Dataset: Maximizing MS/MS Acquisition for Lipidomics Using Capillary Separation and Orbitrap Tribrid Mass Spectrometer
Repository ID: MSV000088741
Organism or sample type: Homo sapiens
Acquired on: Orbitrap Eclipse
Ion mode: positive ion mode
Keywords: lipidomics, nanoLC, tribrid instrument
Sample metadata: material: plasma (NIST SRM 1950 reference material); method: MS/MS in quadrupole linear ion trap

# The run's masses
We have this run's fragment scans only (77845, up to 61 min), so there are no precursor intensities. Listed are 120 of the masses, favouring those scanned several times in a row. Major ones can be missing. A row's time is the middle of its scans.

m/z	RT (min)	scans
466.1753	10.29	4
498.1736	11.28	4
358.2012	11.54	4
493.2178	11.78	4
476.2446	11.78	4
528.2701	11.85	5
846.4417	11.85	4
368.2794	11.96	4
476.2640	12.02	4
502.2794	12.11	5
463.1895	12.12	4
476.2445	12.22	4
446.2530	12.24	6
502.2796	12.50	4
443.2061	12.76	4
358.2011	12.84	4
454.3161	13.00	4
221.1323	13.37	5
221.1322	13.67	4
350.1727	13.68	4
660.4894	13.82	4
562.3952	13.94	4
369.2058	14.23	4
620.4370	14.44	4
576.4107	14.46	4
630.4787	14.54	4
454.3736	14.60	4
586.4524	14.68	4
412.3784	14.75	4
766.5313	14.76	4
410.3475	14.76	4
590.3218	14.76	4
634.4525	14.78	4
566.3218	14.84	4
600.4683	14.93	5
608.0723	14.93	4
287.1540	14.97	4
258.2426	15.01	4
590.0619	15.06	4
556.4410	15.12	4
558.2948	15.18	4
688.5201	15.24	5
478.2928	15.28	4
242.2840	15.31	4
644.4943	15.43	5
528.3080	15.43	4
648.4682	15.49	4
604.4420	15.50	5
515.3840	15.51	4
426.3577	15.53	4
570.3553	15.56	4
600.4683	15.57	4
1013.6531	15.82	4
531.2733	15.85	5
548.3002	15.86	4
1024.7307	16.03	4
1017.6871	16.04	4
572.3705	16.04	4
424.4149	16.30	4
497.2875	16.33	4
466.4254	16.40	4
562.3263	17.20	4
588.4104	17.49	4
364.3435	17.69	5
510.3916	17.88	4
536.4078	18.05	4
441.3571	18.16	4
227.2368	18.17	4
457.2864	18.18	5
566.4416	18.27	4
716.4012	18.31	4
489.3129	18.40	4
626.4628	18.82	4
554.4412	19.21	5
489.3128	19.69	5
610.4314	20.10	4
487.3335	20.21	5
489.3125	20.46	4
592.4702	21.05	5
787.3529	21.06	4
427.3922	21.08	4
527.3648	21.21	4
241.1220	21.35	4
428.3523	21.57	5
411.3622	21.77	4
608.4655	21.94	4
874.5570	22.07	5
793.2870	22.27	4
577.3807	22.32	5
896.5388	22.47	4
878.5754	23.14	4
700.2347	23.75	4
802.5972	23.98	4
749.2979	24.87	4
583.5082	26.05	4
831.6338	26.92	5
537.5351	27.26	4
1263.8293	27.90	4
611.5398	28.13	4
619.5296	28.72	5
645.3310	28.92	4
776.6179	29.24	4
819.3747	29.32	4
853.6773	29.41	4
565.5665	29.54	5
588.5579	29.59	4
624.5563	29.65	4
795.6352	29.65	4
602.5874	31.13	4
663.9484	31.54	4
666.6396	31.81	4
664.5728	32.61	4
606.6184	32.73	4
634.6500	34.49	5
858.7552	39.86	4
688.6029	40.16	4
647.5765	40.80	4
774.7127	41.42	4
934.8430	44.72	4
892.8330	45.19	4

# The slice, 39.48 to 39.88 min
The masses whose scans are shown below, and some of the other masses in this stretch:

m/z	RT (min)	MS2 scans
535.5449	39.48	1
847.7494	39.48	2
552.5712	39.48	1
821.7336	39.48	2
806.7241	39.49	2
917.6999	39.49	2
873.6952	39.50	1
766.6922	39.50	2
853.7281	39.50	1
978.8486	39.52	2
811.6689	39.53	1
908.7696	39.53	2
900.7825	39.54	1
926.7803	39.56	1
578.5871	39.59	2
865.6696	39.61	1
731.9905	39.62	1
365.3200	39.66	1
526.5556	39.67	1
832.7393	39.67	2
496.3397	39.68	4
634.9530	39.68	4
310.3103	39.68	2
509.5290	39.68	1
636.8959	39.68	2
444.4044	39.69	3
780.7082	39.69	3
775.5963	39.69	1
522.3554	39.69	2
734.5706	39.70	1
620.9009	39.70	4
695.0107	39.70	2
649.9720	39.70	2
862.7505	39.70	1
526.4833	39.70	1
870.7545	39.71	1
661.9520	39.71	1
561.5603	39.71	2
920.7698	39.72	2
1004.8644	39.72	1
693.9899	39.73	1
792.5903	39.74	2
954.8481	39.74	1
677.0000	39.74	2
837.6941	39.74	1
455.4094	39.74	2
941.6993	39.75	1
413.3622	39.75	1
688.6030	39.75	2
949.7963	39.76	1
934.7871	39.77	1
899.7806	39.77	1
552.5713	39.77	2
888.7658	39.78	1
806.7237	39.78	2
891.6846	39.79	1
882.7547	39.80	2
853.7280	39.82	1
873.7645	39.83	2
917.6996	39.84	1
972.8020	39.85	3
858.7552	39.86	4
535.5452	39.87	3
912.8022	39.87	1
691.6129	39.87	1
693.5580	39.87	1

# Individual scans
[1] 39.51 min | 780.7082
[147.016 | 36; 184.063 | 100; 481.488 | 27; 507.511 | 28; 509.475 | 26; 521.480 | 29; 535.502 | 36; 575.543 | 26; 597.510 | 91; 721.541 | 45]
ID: Ion formula probably C48H94NO6+.

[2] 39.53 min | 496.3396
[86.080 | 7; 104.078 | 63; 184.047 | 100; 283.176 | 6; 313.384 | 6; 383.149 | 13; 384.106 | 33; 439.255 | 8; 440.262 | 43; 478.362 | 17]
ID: Ion formula probably C24H51NO7P+. Much of the strong signal is not assigned to this ion.

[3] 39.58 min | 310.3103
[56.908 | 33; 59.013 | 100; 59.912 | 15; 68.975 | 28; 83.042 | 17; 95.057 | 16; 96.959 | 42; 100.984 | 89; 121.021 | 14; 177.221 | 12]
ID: Ion formula probably C20H40NO+. Much of the strong signal is not assigned to this ion.

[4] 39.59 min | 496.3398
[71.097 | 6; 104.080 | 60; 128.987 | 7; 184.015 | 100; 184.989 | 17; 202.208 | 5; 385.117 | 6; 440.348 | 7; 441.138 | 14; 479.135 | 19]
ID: Ion formula probably C24H51NO7P+.

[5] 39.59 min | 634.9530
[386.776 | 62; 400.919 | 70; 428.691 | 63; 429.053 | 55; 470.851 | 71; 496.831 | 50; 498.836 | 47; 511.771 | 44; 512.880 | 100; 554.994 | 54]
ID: Likely inorganic or metal-containing ion. Confidence 0.65.

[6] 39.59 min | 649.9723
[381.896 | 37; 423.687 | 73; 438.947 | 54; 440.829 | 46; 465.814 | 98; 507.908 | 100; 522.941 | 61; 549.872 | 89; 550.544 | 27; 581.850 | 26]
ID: Likely inorganic or metal-containing ion. Confidence 0.65.

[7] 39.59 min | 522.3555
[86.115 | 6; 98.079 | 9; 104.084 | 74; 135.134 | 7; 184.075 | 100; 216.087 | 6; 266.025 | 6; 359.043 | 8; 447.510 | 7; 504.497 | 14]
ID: Composition C26H53NO7P+; not identified further. Confidence 0.91.
Annotated peaks:
  184.075 C12H10NO+

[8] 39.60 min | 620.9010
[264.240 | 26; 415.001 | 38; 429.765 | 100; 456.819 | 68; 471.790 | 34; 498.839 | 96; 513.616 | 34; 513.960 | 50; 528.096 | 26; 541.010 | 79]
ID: Likely inorganic or metal-containing ion. Confidence 0.65.

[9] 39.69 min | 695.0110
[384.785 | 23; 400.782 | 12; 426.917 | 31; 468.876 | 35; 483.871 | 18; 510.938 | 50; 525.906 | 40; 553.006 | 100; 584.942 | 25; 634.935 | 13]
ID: Likely inorganic or metal-containing ion. Confidence 0.65.

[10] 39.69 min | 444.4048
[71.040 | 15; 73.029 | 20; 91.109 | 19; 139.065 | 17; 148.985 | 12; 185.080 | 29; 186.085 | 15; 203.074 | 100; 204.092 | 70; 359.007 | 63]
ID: Ion formula probably C26H54NO4+.

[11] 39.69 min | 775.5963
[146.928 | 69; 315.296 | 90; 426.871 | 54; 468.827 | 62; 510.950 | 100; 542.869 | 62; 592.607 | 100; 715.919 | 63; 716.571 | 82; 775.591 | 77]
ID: Ion formula probably C42H84N2O8P+. Much of the strong signal is not assigned to this ion.

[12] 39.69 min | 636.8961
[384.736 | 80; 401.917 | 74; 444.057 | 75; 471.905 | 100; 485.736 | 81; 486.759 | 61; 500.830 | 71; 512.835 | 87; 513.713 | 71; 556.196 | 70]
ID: Likely inorganic or metal-containing ion. Confidence 0.65.

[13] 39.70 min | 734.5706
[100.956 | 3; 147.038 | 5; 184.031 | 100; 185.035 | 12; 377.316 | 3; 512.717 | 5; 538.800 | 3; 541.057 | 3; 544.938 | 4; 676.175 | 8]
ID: Ion formula probably C40H81NO8P+. Confidence 0.85.

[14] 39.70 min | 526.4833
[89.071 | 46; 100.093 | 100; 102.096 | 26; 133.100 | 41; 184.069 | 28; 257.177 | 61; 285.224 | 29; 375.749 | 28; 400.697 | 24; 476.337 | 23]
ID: Ion formula probably C32H64NO4+. Much of the strong signal is not assigned to this ion.

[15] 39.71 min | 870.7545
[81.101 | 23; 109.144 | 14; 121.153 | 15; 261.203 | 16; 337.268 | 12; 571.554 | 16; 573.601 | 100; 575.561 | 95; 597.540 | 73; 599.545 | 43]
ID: Ion formula probably C55H100NO6+.

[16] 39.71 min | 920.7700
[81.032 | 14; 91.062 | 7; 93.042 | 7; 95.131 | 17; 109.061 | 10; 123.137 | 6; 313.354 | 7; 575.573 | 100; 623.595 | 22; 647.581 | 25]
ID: Composition C59H102NO6+; not identified further. Confidence 0.94.
Annotated peaks:
  647.581 C41H77NO4+•
  623.595 C40H79O4+
  575.573 C39H75O2+

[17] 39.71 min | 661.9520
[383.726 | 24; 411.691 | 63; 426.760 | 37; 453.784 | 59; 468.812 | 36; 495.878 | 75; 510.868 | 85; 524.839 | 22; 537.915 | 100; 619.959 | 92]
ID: Likely inorganic or metal-containing ion. Confidence 0.65.

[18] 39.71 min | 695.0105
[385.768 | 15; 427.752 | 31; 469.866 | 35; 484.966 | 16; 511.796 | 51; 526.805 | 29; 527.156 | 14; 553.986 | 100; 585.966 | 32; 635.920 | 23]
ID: Likely inorganic or metal-containing ion. Confidence 0.65.

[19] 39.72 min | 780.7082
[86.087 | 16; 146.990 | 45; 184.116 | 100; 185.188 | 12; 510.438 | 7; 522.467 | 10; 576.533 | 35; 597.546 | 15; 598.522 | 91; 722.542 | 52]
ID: Ion formula probably C48H94NO6+. Much of the strong signal is not assigned to this ion.

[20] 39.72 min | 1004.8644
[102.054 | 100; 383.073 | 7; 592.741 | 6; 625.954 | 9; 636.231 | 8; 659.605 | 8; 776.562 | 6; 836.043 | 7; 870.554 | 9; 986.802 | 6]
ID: Ion formula probably C65H114NO6+. Confidence 0.87. Class: Glycerolipids.

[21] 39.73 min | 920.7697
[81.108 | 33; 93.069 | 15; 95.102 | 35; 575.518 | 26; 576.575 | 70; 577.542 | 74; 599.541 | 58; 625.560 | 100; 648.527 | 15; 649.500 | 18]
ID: Composition C59H102NO6+; not identified further. Confidence 0.96. Class: Glycerolipids.
Annotated peaks:
  599.541 C43H69N+•
  575.518 C41H67O+
  93.069 C7H9+

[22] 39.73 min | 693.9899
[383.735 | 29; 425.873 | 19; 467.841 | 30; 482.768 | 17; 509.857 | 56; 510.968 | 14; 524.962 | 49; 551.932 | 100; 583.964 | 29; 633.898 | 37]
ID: Likely inorganic or metal-containing ion. Confidence 0.65.

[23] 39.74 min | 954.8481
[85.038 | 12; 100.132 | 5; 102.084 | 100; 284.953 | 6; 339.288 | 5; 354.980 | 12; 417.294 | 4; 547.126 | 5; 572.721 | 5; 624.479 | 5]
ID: Ion formula probably C61H112NO6+. Much of the strong signal is not assigned to this ion.

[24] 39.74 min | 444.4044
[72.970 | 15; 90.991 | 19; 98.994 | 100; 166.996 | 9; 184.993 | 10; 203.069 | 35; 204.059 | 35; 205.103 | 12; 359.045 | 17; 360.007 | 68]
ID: Ion formula probably C26H54NO4+.

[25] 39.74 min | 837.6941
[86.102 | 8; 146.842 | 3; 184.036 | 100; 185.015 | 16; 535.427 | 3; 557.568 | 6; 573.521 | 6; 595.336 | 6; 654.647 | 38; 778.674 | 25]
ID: Ion formula probably C52H94NaO6+. This ion alone may not settle the call. Confidence 0.78.
Annotated peaks:
  184.036 C8H8O5+•

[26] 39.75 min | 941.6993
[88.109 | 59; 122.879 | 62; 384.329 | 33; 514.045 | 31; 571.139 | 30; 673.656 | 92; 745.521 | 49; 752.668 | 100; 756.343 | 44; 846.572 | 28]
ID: Composition C59H98KO6+; not identified further. This ion alone may not settle the call.

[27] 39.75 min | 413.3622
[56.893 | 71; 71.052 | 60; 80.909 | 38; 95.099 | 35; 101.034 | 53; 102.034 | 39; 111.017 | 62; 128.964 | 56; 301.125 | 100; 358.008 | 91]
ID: Unassigned.

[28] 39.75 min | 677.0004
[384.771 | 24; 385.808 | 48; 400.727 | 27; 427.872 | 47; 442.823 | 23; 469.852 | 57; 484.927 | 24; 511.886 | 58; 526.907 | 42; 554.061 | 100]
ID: Likely inorganic or metal-containing ion. Confidence 0.65.

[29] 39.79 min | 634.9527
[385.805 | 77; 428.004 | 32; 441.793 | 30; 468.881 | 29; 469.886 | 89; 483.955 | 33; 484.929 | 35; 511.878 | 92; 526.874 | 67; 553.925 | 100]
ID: Likely inorganic or metal-containing ion. Confidence 0.65.

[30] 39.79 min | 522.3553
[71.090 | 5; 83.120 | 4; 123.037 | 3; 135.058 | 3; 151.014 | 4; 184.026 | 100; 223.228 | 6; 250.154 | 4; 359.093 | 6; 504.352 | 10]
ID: Ion formula probably C26H53NO7P+. This scan alone may not settle the call. Much of the strong signal is not assigned to this ion.

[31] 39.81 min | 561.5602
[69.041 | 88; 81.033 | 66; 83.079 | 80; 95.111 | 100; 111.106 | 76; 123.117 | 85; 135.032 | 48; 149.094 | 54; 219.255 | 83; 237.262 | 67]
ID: Unknown.

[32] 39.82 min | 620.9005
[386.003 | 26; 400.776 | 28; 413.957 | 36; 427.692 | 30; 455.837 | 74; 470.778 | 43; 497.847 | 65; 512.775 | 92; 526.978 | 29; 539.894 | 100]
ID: Likely inorganic or metal-containing ion. Confidence 0.65.

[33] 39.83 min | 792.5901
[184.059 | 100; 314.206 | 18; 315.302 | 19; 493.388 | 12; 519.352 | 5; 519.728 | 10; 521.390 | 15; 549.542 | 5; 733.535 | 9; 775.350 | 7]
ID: Probably PC 38:4, C46H84NO8P, as [M+H-H2O]+. Confidence 0.74.
Annotated peaks:
  184.059 C8H10NO4+

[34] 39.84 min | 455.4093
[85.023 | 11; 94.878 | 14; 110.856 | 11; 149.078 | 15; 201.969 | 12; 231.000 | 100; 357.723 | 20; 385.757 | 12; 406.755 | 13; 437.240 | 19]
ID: No annotation.

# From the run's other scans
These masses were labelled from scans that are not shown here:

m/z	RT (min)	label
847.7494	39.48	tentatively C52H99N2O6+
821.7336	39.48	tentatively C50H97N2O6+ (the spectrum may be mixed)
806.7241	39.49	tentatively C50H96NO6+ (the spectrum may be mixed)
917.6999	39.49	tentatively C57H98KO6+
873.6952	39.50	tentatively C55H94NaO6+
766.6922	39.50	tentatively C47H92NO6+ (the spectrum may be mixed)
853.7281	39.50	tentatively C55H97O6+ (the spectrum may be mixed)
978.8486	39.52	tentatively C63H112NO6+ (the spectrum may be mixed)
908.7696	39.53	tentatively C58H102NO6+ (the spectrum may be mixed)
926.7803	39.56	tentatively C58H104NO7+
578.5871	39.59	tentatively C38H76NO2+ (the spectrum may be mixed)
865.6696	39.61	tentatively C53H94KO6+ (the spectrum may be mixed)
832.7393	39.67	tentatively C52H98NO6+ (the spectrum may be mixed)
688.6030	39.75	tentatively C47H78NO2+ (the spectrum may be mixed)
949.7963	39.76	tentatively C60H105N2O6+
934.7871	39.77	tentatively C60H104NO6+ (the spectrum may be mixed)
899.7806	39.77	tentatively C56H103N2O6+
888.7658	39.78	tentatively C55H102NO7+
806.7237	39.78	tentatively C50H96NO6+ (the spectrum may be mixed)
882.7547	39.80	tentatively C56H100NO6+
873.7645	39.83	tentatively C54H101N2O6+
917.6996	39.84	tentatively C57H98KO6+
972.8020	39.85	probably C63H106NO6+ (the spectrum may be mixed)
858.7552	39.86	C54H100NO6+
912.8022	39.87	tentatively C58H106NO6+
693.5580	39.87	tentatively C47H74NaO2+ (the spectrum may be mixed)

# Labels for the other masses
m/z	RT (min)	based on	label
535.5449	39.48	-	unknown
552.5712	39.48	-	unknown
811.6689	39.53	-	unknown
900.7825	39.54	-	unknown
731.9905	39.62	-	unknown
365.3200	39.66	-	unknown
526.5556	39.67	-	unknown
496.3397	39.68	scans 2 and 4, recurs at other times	tentatively C24H51NO7P+ (the spectrum may be mixed) (perhaps background, or a peak's tail)
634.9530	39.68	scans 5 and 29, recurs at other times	probably an inorganic or metal-containing ion (perhaps background, or a peak's tail)
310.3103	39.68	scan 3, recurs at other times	tentatively C20H40NO+ (the spectrum may be mixed) (perhaps background, or a peak's tail)
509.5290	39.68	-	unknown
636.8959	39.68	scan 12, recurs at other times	probably an inorganic or metal-containing ion (perhaps background, or a peak's tail)
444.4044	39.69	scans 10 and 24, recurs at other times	tentatively C26H54NO4+ (perhaps background, or a peak's tail)
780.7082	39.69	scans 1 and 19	tentatively C48H94NO6+
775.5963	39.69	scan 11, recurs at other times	tentatively C42H84N2O8P+ (the spectrum may be mixed) (perhaps background, or a peak's tail)
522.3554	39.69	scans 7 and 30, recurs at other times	C26H53NO7P+ (perhaps background, or a peak's tail)
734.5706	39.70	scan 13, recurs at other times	tentatively C40H81NO8P+ (perhaps background, or a peak's tail)
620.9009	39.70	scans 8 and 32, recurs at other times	probably an inorganic or metal-containing ion (perhaps background, or a peak's tail)
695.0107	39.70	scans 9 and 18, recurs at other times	probably an inorganic or metal-containing ion (perhaps background, or a peak's tail)
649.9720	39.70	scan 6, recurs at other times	probably an inorganic or metal-containing ion (perhaps background, or a peak's tail)
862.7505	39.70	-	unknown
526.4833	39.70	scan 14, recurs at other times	tentatively C32H64NO4+ (the spectrum may be mixed) (perhaps background, or a peak's tail)
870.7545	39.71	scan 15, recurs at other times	tentatively C55H100NO6+ (perhaps background, or a peak's tail)
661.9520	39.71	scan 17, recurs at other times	probably an inorganic or metal-containing ion (perhaps background, or a peak's tail)
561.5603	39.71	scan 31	unknown
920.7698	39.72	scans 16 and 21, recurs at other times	C59H102NO6+ (perhaps background, or a peak's tail)
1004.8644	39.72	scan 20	tentatively C65H114NO6+
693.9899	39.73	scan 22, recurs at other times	probably an inorganic or metal-containing ion (perhaps background, or a peak's tail)
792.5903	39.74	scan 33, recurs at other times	likely PC 38:4, C46H84NO8P [M+H-H2O]+ (perhaps background, or a peak's tail)
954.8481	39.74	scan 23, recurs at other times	tentatively C61H112NO6+ (the spectrum may be mixed) (perhaps background, or a peak's tail)
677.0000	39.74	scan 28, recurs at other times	probably an inorganic or metal-containing ion (perhaps background, or a peak's tail)
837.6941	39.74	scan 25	tentatively C52H94NaO6+
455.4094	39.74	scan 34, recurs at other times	unknown (perhaps background, or a peak's tail)
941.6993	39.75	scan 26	probably C59H98KO6+
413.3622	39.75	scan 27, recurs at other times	unknown (perhaps background, or a peak's tail)
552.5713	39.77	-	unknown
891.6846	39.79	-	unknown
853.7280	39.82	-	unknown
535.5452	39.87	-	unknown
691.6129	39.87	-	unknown